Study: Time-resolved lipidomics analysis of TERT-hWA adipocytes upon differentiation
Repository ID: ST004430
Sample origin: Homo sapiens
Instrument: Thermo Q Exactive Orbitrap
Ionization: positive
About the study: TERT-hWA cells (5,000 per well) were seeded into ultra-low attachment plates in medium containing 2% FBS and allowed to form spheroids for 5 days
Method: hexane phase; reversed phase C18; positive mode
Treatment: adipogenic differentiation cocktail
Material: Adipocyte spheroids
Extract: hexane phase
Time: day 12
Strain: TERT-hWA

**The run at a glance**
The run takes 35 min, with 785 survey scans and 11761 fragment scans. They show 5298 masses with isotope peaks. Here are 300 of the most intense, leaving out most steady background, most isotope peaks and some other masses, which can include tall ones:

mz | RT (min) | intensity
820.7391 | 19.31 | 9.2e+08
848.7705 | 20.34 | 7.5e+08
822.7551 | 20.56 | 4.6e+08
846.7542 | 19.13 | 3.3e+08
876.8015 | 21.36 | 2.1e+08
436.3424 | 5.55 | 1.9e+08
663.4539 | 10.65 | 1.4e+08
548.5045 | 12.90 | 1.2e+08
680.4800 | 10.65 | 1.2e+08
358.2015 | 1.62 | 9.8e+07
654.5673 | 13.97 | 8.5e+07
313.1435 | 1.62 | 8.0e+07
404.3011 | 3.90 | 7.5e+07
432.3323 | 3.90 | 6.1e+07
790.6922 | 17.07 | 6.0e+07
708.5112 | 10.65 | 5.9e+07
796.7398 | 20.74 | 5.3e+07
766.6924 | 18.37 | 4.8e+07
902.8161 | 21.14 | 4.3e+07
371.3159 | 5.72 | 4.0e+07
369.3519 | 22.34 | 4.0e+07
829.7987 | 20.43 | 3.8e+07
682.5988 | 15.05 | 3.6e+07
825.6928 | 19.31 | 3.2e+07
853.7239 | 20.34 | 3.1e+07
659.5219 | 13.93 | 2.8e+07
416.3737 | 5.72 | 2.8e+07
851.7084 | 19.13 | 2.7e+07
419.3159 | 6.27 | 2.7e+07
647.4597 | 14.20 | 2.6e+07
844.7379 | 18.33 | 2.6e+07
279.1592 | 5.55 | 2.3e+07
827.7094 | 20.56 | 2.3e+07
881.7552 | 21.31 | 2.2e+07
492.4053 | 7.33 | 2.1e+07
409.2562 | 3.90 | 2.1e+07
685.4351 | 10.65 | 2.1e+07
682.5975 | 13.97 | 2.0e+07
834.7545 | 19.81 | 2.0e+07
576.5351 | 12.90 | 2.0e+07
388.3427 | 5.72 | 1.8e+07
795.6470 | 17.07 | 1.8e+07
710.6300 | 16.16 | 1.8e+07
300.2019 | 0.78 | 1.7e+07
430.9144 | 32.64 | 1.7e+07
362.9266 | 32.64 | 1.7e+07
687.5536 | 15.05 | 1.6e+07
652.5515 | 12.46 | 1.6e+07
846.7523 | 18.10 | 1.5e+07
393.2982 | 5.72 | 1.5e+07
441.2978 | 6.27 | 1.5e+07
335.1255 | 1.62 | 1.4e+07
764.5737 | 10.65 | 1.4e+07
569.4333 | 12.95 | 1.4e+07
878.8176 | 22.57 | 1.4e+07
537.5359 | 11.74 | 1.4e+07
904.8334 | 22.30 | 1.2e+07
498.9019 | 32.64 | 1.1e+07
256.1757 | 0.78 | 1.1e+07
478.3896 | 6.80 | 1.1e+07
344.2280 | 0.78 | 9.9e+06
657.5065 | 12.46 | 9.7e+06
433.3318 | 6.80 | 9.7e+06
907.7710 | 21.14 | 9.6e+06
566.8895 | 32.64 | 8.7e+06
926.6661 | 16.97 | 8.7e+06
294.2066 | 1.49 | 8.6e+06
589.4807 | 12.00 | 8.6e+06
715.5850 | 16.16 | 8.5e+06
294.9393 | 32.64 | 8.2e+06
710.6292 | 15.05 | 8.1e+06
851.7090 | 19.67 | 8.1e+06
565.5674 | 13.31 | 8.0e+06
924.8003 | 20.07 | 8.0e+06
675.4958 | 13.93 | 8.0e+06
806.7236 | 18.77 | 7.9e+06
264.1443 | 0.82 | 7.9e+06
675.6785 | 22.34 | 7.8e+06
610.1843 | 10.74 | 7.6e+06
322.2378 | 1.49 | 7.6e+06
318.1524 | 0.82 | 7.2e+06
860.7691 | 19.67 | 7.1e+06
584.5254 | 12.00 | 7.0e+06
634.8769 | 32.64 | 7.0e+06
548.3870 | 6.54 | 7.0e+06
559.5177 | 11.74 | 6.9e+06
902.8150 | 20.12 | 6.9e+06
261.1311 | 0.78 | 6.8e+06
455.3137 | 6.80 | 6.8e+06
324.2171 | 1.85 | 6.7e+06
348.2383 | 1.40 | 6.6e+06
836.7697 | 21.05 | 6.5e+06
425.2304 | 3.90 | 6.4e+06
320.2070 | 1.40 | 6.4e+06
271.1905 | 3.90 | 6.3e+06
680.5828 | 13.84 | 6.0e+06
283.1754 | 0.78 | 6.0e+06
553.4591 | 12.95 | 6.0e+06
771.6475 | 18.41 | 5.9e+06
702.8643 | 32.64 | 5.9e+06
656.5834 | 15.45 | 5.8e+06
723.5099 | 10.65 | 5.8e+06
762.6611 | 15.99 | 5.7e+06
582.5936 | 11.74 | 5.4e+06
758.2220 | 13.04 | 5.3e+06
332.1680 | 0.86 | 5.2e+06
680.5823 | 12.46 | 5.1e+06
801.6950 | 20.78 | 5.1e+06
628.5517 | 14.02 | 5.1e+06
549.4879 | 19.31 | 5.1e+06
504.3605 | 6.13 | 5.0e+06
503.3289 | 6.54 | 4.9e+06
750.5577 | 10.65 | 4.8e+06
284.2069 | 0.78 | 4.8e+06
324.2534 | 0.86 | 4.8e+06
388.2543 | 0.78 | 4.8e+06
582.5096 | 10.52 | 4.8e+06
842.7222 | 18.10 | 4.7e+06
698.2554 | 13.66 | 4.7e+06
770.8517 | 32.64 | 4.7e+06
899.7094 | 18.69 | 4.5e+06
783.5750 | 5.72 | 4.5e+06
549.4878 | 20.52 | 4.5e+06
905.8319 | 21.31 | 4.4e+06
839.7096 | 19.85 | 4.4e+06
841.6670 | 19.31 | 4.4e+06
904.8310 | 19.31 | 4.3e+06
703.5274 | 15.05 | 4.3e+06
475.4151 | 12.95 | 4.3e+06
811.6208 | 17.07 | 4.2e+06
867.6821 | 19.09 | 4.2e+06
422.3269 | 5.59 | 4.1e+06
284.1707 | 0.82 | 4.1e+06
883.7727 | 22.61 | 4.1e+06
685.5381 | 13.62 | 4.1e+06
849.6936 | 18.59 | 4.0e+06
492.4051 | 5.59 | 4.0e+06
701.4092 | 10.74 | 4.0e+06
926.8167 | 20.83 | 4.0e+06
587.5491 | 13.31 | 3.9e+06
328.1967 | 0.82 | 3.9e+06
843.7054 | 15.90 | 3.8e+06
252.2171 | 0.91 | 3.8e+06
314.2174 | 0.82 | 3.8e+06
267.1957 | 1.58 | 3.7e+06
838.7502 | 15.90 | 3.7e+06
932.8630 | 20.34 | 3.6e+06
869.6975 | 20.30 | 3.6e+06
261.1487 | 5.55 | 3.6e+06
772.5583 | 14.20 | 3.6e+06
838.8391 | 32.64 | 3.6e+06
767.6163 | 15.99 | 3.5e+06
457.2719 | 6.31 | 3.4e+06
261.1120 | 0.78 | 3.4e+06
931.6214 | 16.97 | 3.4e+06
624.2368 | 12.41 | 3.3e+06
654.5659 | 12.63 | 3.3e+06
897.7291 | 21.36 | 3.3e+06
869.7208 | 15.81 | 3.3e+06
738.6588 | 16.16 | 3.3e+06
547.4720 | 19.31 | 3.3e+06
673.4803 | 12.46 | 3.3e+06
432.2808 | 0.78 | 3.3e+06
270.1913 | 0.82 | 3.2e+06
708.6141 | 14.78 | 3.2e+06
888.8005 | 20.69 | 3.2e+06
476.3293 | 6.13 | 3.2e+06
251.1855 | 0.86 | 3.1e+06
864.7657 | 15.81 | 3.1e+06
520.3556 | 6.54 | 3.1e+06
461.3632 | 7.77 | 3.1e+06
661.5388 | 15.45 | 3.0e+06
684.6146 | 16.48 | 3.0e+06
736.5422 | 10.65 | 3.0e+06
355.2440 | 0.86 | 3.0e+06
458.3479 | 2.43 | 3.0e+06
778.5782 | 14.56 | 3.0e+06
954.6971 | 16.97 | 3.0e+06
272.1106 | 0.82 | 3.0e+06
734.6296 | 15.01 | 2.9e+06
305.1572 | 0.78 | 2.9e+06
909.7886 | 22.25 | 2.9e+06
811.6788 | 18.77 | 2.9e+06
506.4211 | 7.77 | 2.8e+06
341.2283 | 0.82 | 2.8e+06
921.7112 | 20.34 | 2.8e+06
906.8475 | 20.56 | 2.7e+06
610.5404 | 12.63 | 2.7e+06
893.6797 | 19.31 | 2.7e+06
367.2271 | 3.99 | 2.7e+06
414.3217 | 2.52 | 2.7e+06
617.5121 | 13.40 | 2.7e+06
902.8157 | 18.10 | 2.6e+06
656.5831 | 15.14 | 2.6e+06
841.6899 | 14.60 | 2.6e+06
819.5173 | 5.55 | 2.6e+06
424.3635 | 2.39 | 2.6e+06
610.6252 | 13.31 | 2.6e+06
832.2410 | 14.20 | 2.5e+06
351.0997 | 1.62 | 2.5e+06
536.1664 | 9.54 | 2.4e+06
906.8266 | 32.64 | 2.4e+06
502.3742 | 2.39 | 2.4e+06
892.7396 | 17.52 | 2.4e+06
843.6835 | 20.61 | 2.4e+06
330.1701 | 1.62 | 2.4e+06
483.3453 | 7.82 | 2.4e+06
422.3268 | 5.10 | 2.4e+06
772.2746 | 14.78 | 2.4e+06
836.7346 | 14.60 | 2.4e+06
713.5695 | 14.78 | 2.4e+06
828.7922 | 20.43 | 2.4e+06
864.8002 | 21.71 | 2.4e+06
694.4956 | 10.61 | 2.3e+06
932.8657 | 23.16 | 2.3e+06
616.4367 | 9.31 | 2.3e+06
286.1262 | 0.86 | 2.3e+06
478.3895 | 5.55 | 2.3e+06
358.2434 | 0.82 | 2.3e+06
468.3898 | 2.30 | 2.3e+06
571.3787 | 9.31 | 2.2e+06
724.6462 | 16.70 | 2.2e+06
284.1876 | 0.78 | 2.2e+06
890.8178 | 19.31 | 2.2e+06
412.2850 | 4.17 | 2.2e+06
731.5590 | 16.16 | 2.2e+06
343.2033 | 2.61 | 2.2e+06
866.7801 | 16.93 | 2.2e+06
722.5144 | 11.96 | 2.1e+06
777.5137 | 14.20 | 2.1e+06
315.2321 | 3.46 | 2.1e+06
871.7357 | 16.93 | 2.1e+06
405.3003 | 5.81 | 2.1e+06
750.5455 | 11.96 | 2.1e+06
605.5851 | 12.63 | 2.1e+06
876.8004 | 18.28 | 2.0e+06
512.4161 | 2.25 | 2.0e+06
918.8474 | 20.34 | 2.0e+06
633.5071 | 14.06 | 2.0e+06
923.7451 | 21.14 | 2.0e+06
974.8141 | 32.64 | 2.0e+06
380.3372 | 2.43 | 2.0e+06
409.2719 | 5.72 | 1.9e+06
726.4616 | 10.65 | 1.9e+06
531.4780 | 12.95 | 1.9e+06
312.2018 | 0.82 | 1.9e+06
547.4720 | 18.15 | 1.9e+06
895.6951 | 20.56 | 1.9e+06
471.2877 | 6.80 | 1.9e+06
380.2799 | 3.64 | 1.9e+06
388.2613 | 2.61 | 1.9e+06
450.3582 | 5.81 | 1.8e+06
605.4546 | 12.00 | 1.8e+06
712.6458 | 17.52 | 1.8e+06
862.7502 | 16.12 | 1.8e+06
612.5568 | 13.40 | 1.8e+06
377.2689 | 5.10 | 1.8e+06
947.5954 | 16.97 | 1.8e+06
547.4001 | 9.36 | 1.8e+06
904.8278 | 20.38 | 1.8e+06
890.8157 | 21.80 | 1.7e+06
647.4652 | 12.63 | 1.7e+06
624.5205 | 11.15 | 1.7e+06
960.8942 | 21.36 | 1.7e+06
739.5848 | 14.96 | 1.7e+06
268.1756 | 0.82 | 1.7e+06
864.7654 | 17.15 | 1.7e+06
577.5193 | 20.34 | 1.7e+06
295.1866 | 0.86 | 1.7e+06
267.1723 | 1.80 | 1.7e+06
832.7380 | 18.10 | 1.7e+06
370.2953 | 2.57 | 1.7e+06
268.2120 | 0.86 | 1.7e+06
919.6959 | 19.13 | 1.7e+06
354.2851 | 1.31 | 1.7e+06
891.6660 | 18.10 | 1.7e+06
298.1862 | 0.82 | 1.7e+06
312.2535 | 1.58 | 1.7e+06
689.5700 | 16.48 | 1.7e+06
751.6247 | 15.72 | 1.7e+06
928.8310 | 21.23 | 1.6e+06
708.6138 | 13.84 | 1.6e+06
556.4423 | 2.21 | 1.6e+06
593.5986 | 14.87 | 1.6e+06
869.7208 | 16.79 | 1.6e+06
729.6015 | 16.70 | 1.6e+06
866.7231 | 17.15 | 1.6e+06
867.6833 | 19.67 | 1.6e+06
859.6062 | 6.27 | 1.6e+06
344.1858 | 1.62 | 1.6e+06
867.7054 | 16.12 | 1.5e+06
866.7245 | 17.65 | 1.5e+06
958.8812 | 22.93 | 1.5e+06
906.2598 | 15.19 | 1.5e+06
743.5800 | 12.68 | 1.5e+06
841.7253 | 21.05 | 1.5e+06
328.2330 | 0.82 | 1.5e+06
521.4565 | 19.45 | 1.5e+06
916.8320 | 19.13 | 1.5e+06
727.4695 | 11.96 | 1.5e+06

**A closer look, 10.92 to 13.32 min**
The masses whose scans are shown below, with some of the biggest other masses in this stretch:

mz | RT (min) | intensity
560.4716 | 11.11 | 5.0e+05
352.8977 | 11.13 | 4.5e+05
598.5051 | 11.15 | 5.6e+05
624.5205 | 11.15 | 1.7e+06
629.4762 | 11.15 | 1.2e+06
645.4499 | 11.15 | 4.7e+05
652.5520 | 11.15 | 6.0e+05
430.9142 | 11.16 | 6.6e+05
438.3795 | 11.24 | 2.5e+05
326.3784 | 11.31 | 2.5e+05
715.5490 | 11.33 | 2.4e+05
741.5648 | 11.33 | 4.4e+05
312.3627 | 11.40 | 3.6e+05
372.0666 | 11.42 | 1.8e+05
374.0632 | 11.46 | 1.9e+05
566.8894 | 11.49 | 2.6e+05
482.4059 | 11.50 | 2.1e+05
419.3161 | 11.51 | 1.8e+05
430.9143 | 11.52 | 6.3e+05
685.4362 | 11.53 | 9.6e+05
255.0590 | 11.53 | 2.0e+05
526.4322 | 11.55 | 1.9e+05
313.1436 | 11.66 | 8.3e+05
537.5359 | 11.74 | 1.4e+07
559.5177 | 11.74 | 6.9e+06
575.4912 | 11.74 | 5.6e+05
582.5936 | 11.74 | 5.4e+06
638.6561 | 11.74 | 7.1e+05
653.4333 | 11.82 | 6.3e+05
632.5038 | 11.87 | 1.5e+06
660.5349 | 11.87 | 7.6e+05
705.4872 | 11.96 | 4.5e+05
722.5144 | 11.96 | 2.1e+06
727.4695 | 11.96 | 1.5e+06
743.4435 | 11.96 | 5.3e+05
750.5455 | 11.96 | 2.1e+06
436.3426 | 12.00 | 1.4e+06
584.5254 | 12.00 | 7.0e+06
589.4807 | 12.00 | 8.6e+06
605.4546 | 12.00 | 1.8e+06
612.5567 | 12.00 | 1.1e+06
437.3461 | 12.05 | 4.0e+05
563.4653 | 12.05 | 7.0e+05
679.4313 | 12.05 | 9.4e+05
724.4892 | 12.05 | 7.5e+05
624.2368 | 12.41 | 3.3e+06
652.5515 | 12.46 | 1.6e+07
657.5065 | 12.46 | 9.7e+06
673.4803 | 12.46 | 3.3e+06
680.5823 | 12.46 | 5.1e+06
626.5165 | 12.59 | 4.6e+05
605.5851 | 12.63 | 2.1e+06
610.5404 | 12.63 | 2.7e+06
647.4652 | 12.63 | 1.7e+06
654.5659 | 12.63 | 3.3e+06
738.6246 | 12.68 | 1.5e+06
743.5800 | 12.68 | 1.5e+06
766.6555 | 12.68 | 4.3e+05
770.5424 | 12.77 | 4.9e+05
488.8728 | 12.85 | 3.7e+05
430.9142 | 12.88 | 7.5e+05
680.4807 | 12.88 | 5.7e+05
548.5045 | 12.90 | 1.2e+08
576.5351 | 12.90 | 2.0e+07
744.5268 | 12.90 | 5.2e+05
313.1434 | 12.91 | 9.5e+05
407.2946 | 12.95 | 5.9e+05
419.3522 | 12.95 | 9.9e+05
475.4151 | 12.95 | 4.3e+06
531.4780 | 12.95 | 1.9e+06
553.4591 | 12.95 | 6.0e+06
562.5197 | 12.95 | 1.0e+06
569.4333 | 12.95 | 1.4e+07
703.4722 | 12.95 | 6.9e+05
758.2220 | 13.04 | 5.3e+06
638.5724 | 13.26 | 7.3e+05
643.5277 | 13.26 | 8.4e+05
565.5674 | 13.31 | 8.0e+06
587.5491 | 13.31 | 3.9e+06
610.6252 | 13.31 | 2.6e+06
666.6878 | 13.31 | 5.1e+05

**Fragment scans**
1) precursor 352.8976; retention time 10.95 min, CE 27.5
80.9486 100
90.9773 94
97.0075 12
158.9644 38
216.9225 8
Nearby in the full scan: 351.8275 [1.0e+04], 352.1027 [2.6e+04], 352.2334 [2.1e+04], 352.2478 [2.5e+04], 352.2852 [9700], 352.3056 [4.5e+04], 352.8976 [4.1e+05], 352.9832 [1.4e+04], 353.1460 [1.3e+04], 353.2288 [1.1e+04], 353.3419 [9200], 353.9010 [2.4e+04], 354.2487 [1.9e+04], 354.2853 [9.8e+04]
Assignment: Reads as inorganic or metal-containing ion. Confidence 0.80.

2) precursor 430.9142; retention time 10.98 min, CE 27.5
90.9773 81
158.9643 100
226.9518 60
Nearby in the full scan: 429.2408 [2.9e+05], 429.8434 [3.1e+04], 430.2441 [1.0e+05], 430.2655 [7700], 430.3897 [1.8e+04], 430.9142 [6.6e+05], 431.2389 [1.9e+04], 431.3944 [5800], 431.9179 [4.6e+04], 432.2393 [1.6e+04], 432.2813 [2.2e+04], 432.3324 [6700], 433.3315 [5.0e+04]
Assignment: Reads as salt cluster ion. Confidence 0.84.

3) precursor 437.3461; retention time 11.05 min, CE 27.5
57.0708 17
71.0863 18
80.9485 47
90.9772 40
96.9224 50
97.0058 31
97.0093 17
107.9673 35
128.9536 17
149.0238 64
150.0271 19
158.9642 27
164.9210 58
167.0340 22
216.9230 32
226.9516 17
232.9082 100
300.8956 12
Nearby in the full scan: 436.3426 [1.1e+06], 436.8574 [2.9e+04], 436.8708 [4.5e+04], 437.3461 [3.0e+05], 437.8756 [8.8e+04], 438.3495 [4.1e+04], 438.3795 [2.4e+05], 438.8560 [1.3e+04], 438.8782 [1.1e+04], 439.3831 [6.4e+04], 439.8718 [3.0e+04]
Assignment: Ion formula C26H46NO4+; adduct and structure open. What was isolated is the M+1 isotope of that ion.

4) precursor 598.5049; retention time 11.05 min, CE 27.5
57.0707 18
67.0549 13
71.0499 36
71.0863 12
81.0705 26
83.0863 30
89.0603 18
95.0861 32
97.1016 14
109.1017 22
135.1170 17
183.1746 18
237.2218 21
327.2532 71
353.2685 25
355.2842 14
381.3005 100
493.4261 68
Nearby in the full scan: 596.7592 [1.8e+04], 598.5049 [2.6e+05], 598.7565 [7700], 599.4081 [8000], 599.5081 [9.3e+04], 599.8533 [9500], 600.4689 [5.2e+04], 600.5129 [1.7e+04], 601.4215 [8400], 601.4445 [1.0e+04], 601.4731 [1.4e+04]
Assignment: Best ion formula, uncertain: C35H68NO6+.
Peak assignments: 57.0707 C4H9+ | 67.0549 C5H7+ | 71.0499 C4H7O+ | 71.0863 C5H11+ | 81.0705 C6H9+ | 83.0863 C6H11+ | 95.0861 C7H11+ | 97.1016 C7H13+ | 109.1017 C8H13+ | 135.1170 C10H15+ | 183.1746 C12H23O+ | 237.2218 C16H29O+ | 327.2532 C19H35O4+ | 353.2685 C21H37O4+ | 355.2842 C21H39O4+ | 381.3005 C23H41O4+ | 493.4261 C31H57O4+

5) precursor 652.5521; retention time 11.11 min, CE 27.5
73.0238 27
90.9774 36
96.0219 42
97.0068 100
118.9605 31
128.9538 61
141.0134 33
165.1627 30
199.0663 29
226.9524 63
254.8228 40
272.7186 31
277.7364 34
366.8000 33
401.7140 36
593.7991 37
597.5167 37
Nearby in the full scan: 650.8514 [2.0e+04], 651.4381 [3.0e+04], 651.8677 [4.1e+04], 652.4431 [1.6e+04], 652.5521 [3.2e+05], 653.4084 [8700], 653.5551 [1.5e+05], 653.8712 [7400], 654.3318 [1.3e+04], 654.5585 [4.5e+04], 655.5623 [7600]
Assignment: Reads as inorganic or metal-containing ion. Confidence 0.65.

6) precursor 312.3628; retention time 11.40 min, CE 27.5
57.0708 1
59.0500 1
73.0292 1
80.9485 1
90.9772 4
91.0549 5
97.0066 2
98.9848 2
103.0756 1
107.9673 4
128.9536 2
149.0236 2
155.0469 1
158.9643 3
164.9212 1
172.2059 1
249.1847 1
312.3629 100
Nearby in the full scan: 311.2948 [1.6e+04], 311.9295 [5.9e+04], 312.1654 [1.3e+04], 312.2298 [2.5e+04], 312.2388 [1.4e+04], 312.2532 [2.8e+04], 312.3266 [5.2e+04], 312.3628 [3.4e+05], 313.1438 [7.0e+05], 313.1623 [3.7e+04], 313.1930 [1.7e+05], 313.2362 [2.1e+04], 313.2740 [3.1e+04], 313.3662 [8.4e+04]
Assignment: Best ion formula, uncertain: C21H46N+. The call may need more than this one scan.

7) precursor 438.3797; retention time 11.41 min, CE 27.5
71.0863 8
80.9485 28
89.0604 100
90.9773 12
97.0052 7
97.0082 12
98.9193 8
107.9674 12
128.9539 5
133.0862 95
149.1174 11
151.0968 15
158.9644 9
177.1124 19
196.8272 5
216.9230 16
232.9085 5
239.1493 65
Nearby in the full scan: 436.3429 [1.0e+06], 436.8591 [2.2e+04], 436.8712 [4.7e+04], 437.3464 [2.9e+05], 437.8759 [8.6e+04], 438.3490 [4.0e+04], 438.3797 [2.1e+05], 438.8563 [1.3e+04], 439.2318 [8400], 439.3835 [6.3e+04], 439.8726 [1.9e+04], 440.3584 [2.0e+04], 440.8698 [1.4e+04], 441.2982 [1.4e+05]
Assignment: C23H52NO6+; most likely C23H48O6 as [M+NH4]+. No structure assigned. Confidence 0.89. Likely class: Organooxygen compounds.
Peak assignments: 71.0863 C5H11+ | 149.1174 C7H17O3+ | 151.0968 C6H15O4+ | 239.1493 C10H23O6+

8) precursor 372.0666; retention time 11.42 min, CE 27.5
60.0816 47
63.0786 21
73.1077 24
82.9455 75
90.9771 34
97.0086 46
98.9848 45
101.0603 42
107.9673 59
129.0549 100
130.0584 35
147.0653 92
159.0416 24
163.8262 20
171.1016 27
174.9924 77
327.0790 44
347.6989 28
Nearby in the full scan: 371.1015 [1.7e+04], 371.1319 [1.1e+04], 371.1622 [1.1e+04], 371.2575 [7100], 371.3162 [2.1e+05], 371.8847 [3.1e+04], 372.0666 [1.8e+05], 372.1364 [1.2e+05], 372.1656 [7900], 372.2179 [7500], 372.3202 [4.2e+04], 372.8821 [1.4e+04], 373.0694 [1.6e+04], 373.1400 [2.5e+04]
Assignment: By mass alone: 101.0603 C5H9O2+, 60.0816 C3H10N+. The spectrum may be mixed.

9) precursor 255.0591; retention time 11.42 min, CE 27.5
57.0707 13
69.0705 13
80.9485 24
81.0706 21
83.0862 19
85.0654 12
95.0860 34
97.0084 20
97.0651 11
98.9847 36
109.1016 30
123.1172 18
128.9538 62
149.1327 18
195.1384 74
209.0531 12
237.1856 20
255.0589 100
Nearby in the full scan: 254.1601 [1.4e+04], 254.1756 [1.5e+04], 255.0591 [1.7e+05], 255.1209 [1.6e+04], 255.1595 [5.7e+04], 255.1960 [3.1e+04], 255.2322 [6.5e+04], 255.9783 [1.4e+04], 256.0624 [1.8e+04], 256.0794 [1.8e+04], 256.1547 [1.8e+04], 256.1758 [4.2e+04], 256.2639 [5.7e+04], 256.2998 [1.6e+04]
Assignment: Not annotated. The spectrum may be mixed.

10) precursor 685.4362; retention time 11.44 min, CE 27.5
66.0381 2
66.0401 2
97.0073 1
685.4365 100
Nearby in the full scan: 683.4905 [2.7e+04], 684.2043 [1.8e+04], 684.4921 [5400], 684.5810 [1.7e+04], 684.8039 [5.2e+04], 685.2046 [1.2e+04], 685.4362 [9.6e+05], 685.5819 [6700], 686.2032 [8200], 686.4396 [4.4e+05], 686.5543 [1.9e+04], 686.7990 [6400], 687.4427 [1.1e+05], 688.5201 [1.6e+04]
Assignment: Ion formula C42H63NaO4P+; adduct and structure open. Another ion of the same compound would help confirm this.

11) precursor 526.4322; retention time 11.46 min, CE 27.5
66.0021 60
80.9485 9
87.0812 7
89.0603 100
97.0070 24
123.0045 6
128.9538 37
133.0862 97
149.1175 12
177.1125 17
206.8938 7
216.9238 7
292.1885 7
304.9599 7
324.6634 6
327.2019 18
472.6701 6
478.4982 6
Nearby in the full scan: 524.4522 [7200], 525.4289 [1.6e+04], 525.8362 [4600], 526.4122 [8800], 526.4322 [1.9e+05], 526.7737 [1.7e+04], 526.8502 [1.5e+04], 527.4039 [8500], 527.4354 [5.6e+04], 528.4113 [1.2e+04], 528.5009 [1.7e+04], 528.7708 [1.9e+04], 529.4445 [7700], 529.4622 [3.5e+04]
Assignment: Best ion formula, uncertain: C27H60NO8+. The call may need more than this one scan. Confidence 0.69.
Peak assignments: 87.0812 C5H11O+ | 149.1175 C7H17O3+ | 327.2019 C14H31O8+
Chance of each structure for C27H56O8 [M+NH4]+: CCCCCCCCCCCCCOCCOCCOCCOCCOCCOCCOCCO: 0.28 | CC(C)CCCCCCCCCCOCCOCCOCCOCCOCCOCCOCCO: 0.03 | not listed: 0.69

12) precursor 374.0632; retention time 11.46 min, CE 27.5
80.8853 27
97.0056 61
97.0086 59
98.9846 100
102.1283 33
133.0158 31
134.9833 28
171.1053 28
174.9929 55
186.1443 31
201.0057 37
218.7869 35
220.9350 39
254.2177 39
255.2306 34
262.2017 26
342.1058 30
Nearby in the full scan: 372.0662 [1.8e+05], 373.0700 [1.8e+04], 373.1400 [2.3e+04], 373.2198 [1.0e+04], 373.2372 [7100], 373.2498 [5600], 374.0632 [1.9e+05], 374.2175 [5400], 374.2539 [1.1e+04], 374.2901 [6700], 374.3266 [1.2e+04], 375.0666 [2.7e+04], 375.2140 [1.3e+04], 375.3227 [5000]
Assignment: Reads as inorganic or metal-containing ion. This scan alone may not settle the call. Confidence 0.78.

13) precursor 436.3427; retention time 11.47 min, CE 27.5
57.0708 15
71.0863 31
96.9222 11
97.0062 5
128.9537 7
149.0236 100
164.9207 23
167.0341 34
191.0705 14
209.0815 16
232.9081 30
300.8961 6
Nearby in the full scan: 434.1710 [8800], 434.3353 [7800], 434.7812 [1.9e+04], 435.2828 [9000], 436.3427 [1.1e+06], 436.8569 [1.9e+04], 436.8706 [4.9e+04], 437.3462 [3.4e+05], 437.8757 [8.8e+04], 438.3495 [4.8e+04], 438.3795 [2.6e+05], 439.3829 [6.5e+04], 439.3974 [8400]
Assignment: [M+NH4]+ of C26H42O4; a weak lead is Diisononyl phthalate, CC(C)CCCCCCOC(=O)c1ccccc1C(=O)OCCCCCCC(C)C or something close to it. Confidence 0.68. Likely class: Benzene and substituted derivatives.
Peak assignments: 57.0708 C4H9+ | 71.0863 C5H11+ | 149.0236 C8H5O3+ | 167.0341 C8H7O4+ | 191.0705 C11H11O3+ | 209.0815 C11H13O4+
Chance of each structure for C26H42O4 [M+NH4]+: Diisononyl phthalate, CC(C)CCCCCCOC(=O)c1ccccc1C(=O)OCCCCCCC(C)C: 0.27 | 3-O-pentadecyl 1-O-propyl benzene-1,3-dicarboxylate, CCCCCCCCCCCCCCCOC(=O)c1cccc(C(=O)OCCC)c1: 0.03 | Dinonyl phthalate, CCCCCCCCCOC(=O)c1ccccc1C(=O)OCCCCCCCCC: 0.03 | Octyl decyl phthalate, CCCCCCCCCCOC(=O)c1ccccc1C(=O)OCCCCCCCC: 0.03 | not listed: 0.64

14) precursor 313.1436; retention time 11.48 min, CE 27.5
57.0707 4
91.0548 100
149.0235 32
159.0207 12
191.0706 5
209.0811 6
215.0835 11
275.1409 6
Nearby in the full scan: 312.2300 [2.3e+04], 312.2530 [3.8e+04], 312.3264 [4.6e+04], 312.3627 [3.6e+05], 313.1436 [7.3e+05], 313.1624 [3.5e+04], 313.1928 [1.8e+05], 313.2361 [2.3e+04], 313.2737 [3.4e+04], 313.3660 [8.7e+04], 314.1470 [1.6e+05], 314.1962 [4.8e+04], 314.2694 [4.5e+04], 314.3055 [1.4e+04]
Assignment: [M+H]+ of C19H20O4; probably Benzyl butyl phthalate, CCCCOC(=O)c1ccccc1C(=O)OCc1ccccc1 or a near isomer. Confidence 0.83. Likely class: Benzene and substituted derivatives.
Peak assignments: 57.0707 C4H9+ | 91.0548 C7H7+ | 149.0235 C8H5O3+ | 191.0706 C11H11O3+ | 209.0811 C11H13O4+

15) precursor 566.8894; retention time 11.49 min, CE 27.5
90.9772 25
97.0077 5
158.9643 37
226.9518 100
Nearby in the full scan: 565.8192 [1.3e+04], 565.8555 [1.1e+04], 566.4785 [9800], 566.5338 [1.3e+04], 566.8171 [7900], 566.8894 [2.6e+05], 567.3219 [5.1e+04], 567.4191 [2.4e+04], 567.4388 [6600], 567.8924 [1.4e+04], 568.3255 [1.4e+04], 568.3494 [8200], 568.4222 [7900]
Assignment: Reads as salt cluster ion. Confidence 0.80.

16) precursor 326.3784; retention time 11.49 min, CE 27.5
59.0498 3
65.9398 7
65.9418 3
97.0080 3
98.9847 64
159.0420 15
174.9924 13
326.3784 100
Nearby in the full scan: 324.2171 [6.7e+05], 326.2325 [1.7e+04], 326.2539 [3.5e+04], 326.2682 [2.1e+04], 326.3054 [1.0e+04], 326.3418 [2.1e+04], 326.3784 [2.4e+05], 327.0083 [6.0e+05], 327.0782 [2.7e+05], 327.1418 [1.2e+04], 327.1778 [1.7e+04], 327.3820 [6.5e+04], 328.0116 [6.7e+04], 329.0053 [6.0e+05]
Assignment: Best ion formula, uncertain: C22H48N+.

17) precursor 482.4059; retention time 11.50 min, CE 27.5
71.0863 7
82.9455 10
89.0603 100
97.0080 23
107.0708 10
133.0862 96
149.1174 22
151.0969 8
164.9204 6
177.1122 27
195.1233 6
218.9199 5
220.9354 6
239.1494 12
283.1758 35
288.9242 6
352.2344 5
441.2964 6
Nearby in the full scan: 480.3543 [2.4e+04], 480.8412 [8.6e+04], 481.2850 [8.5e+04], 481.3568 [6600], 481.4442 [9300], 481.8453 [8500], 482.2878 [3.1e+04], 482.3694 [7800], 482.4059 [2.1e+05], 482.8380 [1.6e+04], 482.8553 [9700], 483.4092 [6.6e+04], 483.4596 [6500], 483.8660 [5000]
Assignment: C25H56NO7+; most likely C25H52O7 as [M+NH4]+. No structure assigned. Confidence 0.89. Likely class: Organooxygen compounds.
Peak assignments: 71.0863 C5H11+ | 107.0708 C4H11O3+ | 149.1174 C7H17O3+ | 151.0969 C6H15O4+ | 195.1233 C8H19O5+ | 239.1494 C10H23O6+ | 283.1758 C12H27O7+
Chance of each structure for C25H52O7 [M+NH4]+: CCCCCCCCCCCCCOCCOCCOCCOCCOCCOCCO: 0.27 | CCCCCCCCCCCC(C)OCCOCCOCCOCCOCCOCCO (in silico): 0.08 | not listed: 0.65

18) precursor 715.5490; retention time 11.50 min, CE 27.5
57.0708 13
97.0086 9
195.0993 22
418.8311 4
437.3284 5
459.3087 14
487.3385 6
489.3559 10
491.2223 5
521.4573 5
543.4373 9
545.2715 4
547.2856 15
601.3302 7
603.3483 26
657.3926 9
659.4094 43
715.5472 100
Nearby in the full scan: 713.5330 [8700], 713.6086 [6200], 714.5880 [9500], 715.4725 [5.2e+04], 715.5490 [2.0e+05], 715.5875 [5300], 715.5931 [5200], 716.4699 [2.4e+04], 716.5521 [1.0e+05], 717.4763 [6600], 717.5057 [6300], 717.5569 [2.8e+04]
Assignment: Best ion formula, uncertain: C42H76NaO7+. Another ion of the same compound would help confirm this.

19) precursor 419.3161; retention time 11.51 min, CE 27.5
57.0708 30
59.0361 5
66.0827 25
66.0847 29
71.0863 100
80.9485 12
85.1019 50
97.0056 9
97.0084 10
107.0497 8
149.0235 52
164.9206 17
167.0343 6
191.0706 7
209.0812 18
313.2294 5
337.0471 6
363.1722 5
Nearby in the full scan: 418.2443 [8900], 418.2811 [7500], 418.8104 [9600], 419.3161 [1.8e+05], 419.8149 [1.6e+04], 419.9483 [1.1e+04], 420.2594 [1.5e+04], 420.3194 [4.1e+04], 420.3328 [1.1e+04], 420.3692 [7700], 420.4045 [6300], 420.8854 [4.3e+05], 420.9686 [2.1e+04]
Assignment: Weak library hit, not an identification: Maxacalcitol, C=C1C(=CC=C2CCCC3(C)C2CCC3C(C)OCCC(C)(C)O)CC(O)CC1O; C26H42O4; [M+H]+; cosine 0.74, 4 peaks. Tentative formulas, best first: C26H43O4+, score 0.85. The first would be C26H42O4 as [M+H]+. Under C26H43O4+: peaks explained: 209.0812 C11H13O4+, 191.0706 C11H11O3+, 167.0343 C8H7O4+, 149.0235 C8H5O3+, 107.0497 C7H7O+, 85.1019 C6H13+, 71.0863 C5H11+, 57.0708 C4H9+.

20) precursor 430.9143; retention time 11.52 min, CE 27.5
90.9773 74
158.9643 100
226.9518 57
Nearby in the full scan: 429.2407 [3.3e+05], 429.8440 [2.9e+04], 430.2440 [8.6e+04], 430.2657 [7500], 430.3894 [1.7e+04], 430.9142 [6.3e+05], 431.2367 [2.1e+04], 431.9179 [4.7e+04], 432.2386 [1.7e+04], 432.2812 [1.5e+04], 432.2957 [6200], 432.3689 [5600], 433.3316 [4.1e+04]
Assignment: Reads as salt cluster ion. Confidence 0.84.

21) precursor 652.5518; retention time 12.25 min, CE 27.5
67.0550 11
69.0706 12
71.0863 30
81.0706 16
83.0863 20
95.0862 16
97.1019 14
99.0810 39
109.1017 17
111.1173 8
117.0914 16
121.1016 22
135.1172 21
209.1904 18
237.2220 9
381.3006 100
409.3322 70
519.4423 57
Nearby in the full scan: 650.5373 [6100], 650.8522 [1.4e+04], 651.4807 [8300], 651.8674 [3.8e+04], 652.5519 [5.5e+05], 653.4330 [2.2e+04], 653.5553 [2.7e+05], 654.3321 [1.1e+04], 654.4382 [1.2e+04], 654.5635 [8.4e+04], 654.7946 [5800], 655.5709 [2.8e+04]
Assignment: Level 3: TG 36:2 | C39H70O6 | [M+NH4]+. Only the total of carbons and double bonds is known.
Peak assignments: 67.0550 C5H7+ | 69.0706 C5H9+ | 71.0863 C5H11+ | 81.0706 C6H9+ | 83.0863 C6H11+ | 95.0862 C7H11+ | 97.1019 C7H13+ | 99.0810 C6H11O+ | 109.1017 C8H13+ | 111.1173 C8H15+ | 117.0914 C6H13O2+ | 121.1016 C9H13+ | 135.1172 C10H15+ | 209.1904 C14H25O+ | 237.2220 C16H29O+ | 381.3006 C23H41O4+ | 409.3322 C25H45O4+ | 519.4423 C33H59O4+

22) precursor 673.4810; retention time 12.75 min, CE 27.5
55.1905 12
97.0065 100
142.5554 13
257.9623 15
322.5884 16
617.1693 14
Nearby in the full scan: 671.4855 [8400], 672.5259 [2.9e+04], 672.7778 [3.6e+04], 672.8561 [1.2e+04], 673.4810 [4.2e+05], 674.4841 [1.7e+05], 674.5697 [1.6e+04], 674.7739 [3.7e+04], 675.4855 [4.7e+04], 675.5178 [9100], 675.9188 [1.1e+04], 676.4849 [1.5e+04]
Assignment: This mass peaks at the same time as that of scan 21, and the two masses fit one molecule, C39H70O6, as [M+NH4]+ there and [M+K]+ here. That would make the ion C39H70KO6+.

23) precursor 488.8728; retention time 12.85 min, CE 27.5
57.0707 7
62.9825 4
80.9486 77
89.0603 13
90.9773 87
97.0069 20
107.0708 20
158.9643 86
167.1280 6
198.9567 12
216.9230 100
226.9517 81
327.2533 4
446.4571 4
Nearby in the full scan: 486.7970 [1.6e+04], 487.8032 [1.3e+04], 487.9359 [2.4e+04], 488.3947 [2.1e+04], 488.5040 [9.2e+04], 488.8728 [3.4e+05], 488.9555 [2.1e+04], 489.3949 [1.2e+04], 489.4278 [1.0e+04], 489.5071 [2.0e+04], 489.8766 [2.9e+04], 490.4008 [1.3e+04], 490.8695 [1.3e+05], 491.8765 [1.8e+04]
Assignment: Reads as inorganic or metal-containing ion. Confidence 0.80.

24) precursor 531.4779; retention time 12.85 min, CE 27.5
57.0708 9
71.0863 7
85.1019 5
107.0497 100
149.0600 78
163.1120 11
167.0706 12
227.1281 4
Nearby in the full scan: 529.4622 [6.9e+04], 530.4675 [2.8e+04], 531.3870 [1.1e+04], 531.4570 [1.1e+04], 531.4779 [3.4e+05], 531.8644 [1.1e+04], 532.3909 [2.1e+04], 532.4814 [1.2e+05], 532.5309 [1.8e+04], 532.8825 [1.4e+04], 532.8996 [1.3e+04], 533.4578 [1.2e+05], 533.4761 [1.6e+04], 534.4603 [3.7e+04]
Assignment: [M+H]+ of C35H62O3; probably Irganox 1076, CCCCCCCCCCCCCCCCCCOC(=O)CCc1cc(C(C)(C)C)c(O)c(C(C)(C)C)c1 or a near isomer. Confidence 0.77. Likely class: Fatty Acyls.
Peak assignments: 57.0708 C4H9+ | 71.0863 C5H11+ | 85.1019 C6H13+ | 107.0497 C7H7O+ | 149.0600 C9H9O2+ | 163.1120 C11H15O+ | 167.0706 C9H11O3+

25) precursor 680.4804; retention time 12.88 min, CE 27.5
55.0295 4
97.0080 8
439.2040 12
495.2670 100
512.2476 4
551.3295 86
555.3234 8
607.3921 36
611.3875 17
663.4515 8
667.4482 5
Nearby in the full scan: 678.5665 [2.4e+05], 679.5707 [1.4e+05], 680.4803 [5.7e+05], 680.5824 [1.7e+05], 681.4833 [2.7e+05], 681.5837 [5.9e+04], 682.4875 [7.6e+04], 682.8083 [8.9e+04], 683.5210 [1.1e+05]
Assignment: Tentatively Tris(2,4-di-tert-butylphenyl)phosphate, CC(C)(C)c1ccc(OP(=O)(Oc2ccc(C(C)(C)C)cc2C(C)(C)C)Oc2ccc(C(C)(C)C)cc2C(C)(C)C)c(C(C)(C)C)c1 (C42H63O4P, [M+NH4]+). Confidence 0.63. Likely class: Organic phosphoric acids and derivatives.
Peak assignments: 439.2040 C26H32O4P+ | 495.2670 C30H40O4P+ | 551.3295 C34H48O4P+ | 607.3921 C38H56O4P+
Chance of each structure for C42H63O4P [M+NH4]+: Tris(2,4-di-tert-butylphenyl)phosphate, CC(C)(C)c1ccc(OP(=O)(Oc2ccc(C(C)(C)C)cc2C(C)(C)C)Oc2ccc(C(C)(C)C)cc2C(C)(C)C)c(C(C)(C)C)c1: 0.63 | not listed: 0.37

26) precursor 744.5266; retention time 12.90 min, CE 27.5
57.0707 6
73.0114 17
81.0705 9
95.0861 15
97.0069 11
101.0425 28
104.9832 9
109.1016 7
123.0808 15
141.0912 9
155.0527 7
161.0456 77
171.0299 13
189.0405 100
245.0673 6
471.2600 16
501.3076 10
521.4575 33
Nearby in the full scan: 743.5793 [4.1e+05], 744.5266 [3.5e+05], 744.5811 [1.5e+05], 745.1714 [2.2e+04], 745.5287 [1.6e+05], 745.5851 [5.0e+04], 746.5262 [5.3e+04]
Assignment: By mass alone: 171.0299 C7H7O5+, 123.0808 C8H11O+, 109.1016 C8H13+, 95.0861 C7H11+, 81.0705 C6H9+, 57.0707 C4H9+.

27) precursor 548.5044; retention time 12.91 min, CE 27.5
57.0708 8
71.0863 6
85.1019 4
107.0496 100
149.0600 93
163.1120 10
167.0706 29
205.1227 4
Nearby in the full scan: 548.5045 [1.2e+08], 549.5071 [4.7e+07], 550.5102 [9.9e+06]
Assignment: Appears at about the same time as scan 24, and together they fit one molecule, C35H62O3, as [M+H]+ there and [M+NH4]+ here. [M+NH4]+ of C35H62O3; probably Irganox 1076, CCCCCCCCCCCCCCCCCCOC(=O)CCc1cc(C(C)(C)C)c(O)c(C(C)(C)C)c1 or a near isomer. Confidence 0.83. Likely class: Fatty Acyls.
Peak assignments: 57.0708 C4H9+ | 71.0863 C5H11+ | 85.1019 C6H13+ | 107.0496 C7H7O+ | 149.0600 C9H9O2+ | 163.1120 C11H15O+ | 167.0706 C9H11O3+ | 205.1227 C13H17O2+

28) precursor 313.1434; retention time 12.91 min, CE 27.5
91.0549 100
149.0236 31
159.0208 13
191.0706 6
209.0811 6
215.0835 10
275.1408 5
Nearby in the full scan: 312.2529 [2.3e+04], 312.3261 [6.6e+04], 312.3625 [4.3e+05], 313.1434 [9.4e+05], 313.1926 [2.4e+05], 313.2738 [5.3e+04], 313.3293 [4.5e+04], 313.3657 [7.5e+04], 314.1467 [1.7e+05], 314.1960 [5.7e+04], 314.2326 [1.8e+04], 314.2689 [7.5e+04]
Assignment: [M+H]+ of C19H20O4; probably Benzyl butyl phthalate, CCCCOC(=O)c1ccccc1C(=O)OCc1ccccc1 or a near isomer. Confidence 0.83.
Peak assignments: 91.0549 C7H7+ | 149.0236 C8H5O3+ | 191.0706 C11H11O3+ | 209.0811 C11H13O4+

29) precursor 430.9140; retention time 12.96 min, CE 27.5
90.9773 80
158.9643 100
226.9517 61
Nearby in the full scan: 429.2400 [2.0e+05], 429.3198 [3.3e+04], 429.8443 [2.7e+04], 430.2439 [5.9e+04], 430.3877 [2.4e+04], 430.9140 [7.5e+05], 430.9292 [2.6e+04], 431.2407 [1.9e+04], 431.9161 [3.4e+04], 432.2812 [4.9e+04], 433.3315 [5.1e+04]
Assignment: Reads as salt cluster ion. Confidence 0.84.

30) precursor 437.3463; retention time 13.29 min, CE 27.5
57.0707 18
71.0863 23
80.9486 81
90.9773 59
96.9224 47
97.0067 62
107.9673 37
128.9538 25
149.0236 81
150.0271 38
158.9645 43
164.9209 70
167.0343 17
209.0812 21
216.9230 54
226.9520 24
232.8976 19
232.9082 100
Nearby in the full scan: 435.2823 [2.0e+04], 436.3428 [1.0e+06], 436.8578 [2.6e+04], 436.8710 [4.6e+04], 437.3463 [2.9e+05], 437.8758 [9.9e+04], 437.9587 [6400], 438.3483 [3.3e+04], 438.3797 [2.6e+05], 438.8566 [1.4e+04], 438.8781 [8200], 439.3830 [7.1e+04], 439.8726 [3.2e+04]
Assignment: Ion formula C26H46NO4+; adduct and structure open. What was isolated is the M+1 isotope of that ion.

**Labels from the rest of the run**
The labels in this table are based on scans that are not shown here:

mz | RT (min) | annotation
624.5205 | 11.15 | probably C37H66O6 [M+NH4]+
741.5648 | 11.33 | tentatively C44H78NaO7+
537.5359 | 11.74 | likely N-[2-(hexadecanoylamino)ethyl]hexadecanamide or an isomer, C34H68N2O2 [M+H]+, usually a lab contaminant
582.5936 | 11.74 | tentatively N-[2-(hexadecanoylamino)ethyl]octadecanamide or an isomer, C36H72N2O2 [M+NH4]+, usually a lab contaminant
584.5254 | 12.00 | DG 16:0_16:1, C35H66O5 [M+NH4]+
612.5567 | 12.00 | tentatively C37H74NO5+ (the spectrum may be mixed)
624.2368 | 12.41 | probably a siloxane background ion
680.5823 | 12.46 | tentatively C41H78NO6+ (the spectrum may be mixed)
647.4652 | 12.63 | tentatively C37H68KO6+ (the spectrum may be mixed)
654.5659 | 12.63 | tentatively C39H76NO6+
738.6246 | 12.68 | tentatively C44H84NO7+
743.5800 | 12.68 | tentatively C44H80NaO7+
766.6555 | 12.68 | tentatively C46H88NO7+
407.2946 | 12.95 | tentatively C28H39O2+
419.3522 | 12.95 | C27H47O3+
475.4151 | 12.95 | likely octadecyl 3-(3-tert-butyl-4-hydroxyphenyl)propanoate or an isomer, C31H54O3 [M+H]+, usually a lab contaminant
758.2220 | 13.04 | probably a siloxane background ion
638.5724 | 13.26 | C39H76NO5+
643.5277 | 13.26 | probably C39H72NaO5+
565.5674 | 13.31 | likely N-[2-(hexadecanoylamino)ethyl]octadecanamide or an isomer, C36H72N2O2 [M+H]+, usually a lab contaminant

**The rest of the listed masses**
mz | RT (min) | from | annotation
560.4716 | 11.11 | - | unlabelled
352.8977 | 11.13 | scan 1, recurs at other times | probably an inorganic or metal-containing ion (perhaps background, or a peak's tail)
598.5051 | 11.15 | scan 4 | tentatively C35H68NO6+
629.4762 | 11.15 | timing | probably [M+Na]+ of the molecule that gives 624.5205 (C37H66O6)
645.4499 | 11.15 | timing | probably [M+K]+ of the molecule that gives 624.5205 (C37H66O6)
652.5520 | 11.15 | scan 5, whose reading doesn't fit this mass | unlabelled
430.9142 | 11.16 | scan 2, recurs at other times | probably a salt cluster ion (perhaps background, or a peak's tail)
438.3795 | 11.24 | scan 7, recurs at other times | probably C23H48O6 [M+NH4]+ (perhaps background, or a peak's tail)
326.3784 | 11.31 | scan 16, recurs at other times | tentatively C22H48N+ (perhaps background, or a peak's tail)
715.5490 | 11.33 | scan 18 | tentatively C42H76NaO7+
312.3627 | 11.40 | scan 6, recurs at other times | tentatively C21H46N+ (perhaps background, or a peak's tail)
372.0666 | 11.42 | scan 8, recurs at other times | unlabelled (perhaps background, or a peak's tail)
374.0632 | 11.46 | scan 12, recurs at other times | probably an inorganic or metal-containing ion (perhaps background, or a peak's tail)
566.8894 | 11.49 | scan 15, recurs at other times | probably a salt cluster ion (perhaps background, or a peak's tail)
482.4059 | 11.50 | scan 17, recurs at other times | probably C25H52O7 [M+NH4]+ (perhaps background, or a peak's tail)
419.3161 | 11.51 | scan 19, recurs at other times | unlabelled (perhaps background, or a peak's tail)
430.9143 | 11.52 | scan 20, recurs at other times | probably a salt cluster ion (perhaps background, or a peak's tail)
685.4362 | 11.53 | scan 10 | probably C42H63NaO4P+
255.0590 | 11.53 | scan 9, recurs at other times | unlabelled (perhaps background, or a peak's tail)
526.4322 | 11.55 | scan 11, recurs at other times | tentatively C27H60NO8+ (perhaps background, or a peak's tail)
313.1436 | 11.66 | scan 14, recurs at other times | likely Benzyl butyl phthalate or an isomer, C19H20O4 [M+H]+, usually a lab contaminant (perhaps background, or a peak's tail)
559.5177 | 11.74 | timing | probably [M+Na]+ of the molecule that gives 537.5359 (likely N-[2-(hexadecanoylamino)ethyl]hexadecanamide or an isomer), usually a lab contaminant
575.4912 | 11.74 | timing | probably [M+K]+ of the molecule that gives 537.5359 (likely N-[2-(hexadecanoylamino)ethyl]hexadecanamide or an isomer), usually a lab contaminant
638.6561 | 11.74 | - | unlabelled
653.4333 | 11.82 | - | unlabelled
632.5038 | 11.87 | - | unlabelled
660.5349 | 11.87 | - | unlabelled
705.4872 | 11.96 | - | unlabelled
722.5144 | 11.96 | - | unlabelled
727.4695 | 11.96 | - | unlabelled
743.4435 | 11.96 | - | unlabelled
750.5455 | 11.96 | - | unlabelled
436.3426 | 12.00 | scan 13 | tentatively Diisononyl phthalate or an isomer, C26H42O4 [M+NH4]+, usually a lab contaminant
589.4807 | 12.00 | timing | probably [M+Na]+ of the molecule that gives 584.5254 (DG 16:0_16:1)
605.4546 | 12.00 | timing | probably [M+K]+ of the molecule that gives 584.5254 (DG 16:0_16:1)
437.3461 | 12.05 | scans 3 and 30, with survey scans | probably an isotope peak of 436.3426
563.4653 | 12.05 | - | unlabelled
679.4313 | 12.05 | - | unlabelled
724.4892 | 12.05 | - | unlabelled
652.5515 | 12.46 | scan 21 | TG 36:2, C39H70O6 [M+NH4]+
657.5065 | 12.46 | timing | probably [M+Na]+ of the molecule that gives 652.5515 (TG 36:2)
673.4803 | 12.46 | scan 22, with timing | probably [M+K]+ of the molecule that gives 652.5515 (TG 36:2)
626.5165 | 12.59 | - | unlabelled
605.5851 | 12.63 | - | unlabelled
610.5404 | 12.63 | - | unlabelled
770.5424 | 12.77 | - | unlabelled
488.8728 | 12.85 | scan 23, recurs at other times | probably an inorganic or metal-containing ion (perhaps background, or a peak's tail)
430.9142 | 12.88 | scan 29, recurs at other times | probably a salt cluster ion (perhaps background, or a peak's tail)
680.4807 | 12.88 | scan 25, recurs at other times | tentatively Tris(2,4-di-tert-butylphenyl)phosphate, C42H63O4P [M+NH4]+, usually a lab contaminant (perhaps background, or a peak's tail)
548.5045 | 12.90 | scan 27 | likely Irganox 1076 or an isomer, C35H62O3 [M+NH4]+, usually a lab contaminant
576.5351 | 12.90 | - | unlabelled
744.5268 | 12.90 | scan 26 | unlabelled
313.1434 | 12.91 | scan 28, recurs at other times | likely Benzyl butyl phthalate or an isomer, C19H20O4 [M+H]+, usually a lab contaminant (perhaps background, or a peak's tail)
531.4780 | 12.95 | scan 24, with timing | probably [M+H]+ of the molecule that gives 548.5045 (likely Irganox 1076 or an isomer), usually a lab contaminant
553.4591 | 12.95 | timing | probably [M+Na]+ of the molecule that gives 548.5045 (likely Irganox 1076 or an isomer), usually a lab contaminant
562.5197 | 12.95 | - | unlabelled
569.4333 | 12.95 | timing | probably [M+K]+ of the molecule that gives 548.5045 (likely Irganox 1076 or an isomer), usually a lab contaminant
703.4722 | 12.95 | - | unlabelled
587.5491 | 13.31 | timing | probably [M+Na]+ of the molecule that gives 565.5674 (likely N-[2-(hexadecanoylamino)ethyl]octadecanamide or an isomer), usually a lab contaminant
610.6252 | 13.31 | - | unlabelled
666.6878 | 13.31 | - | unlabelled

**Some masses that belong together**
- At 11.15 min, 3 masses probably come from one molecule, C37H66O6: 624.5205 [M+NH4]+, 629.4762 [M+Na]+ and 645.4499 [M+K]+.
- At 11.74 min, 3 masses probably come from one molecule, likely N-[2-(hexadecanoylamino)ethyl]hexadecanamide or an isomer (C34H68N2O2), usually a lab contaminant: 537.5359 [M+H]+, 559.5177 [M+Na]+ and 575.4912 [M+K]+.
- At 12.00 min, 3 masses probably come from one molecule, DG 16:0_16:1 (C35H66O5): 584.5254 [M+NH4]+, 589.4807 [M+Na]+ and 605.4546 [M+K]+.
- At 12.46 min, 3 masses probably come from one molecule, TG 36:2 (C39H70O6): 652.5515 [M+NH4]+, 657.5065 [M+Na]+ and 673.4803 [M+K]+.
- At 12.90 min, 4 masses probably come from one molecule, likely Irganox 1076 or an isomer (C35H62O3), usually a lab contaminant: 548.5045 [M+NH4]+, 531.4780 [M+H]+, 553.4591 [M+Na]+ and 569.4333 [M+K]+.
- At 13.31 min, 2 masses probably come from one molecule, likely N-[2-(hexadecanoylamino)ethyl]octadecanamide or an isomer (C36H72N2O2), usually a lab contaminant: 565.5674 [M+H]+ and 587.5491 [M+Na]+.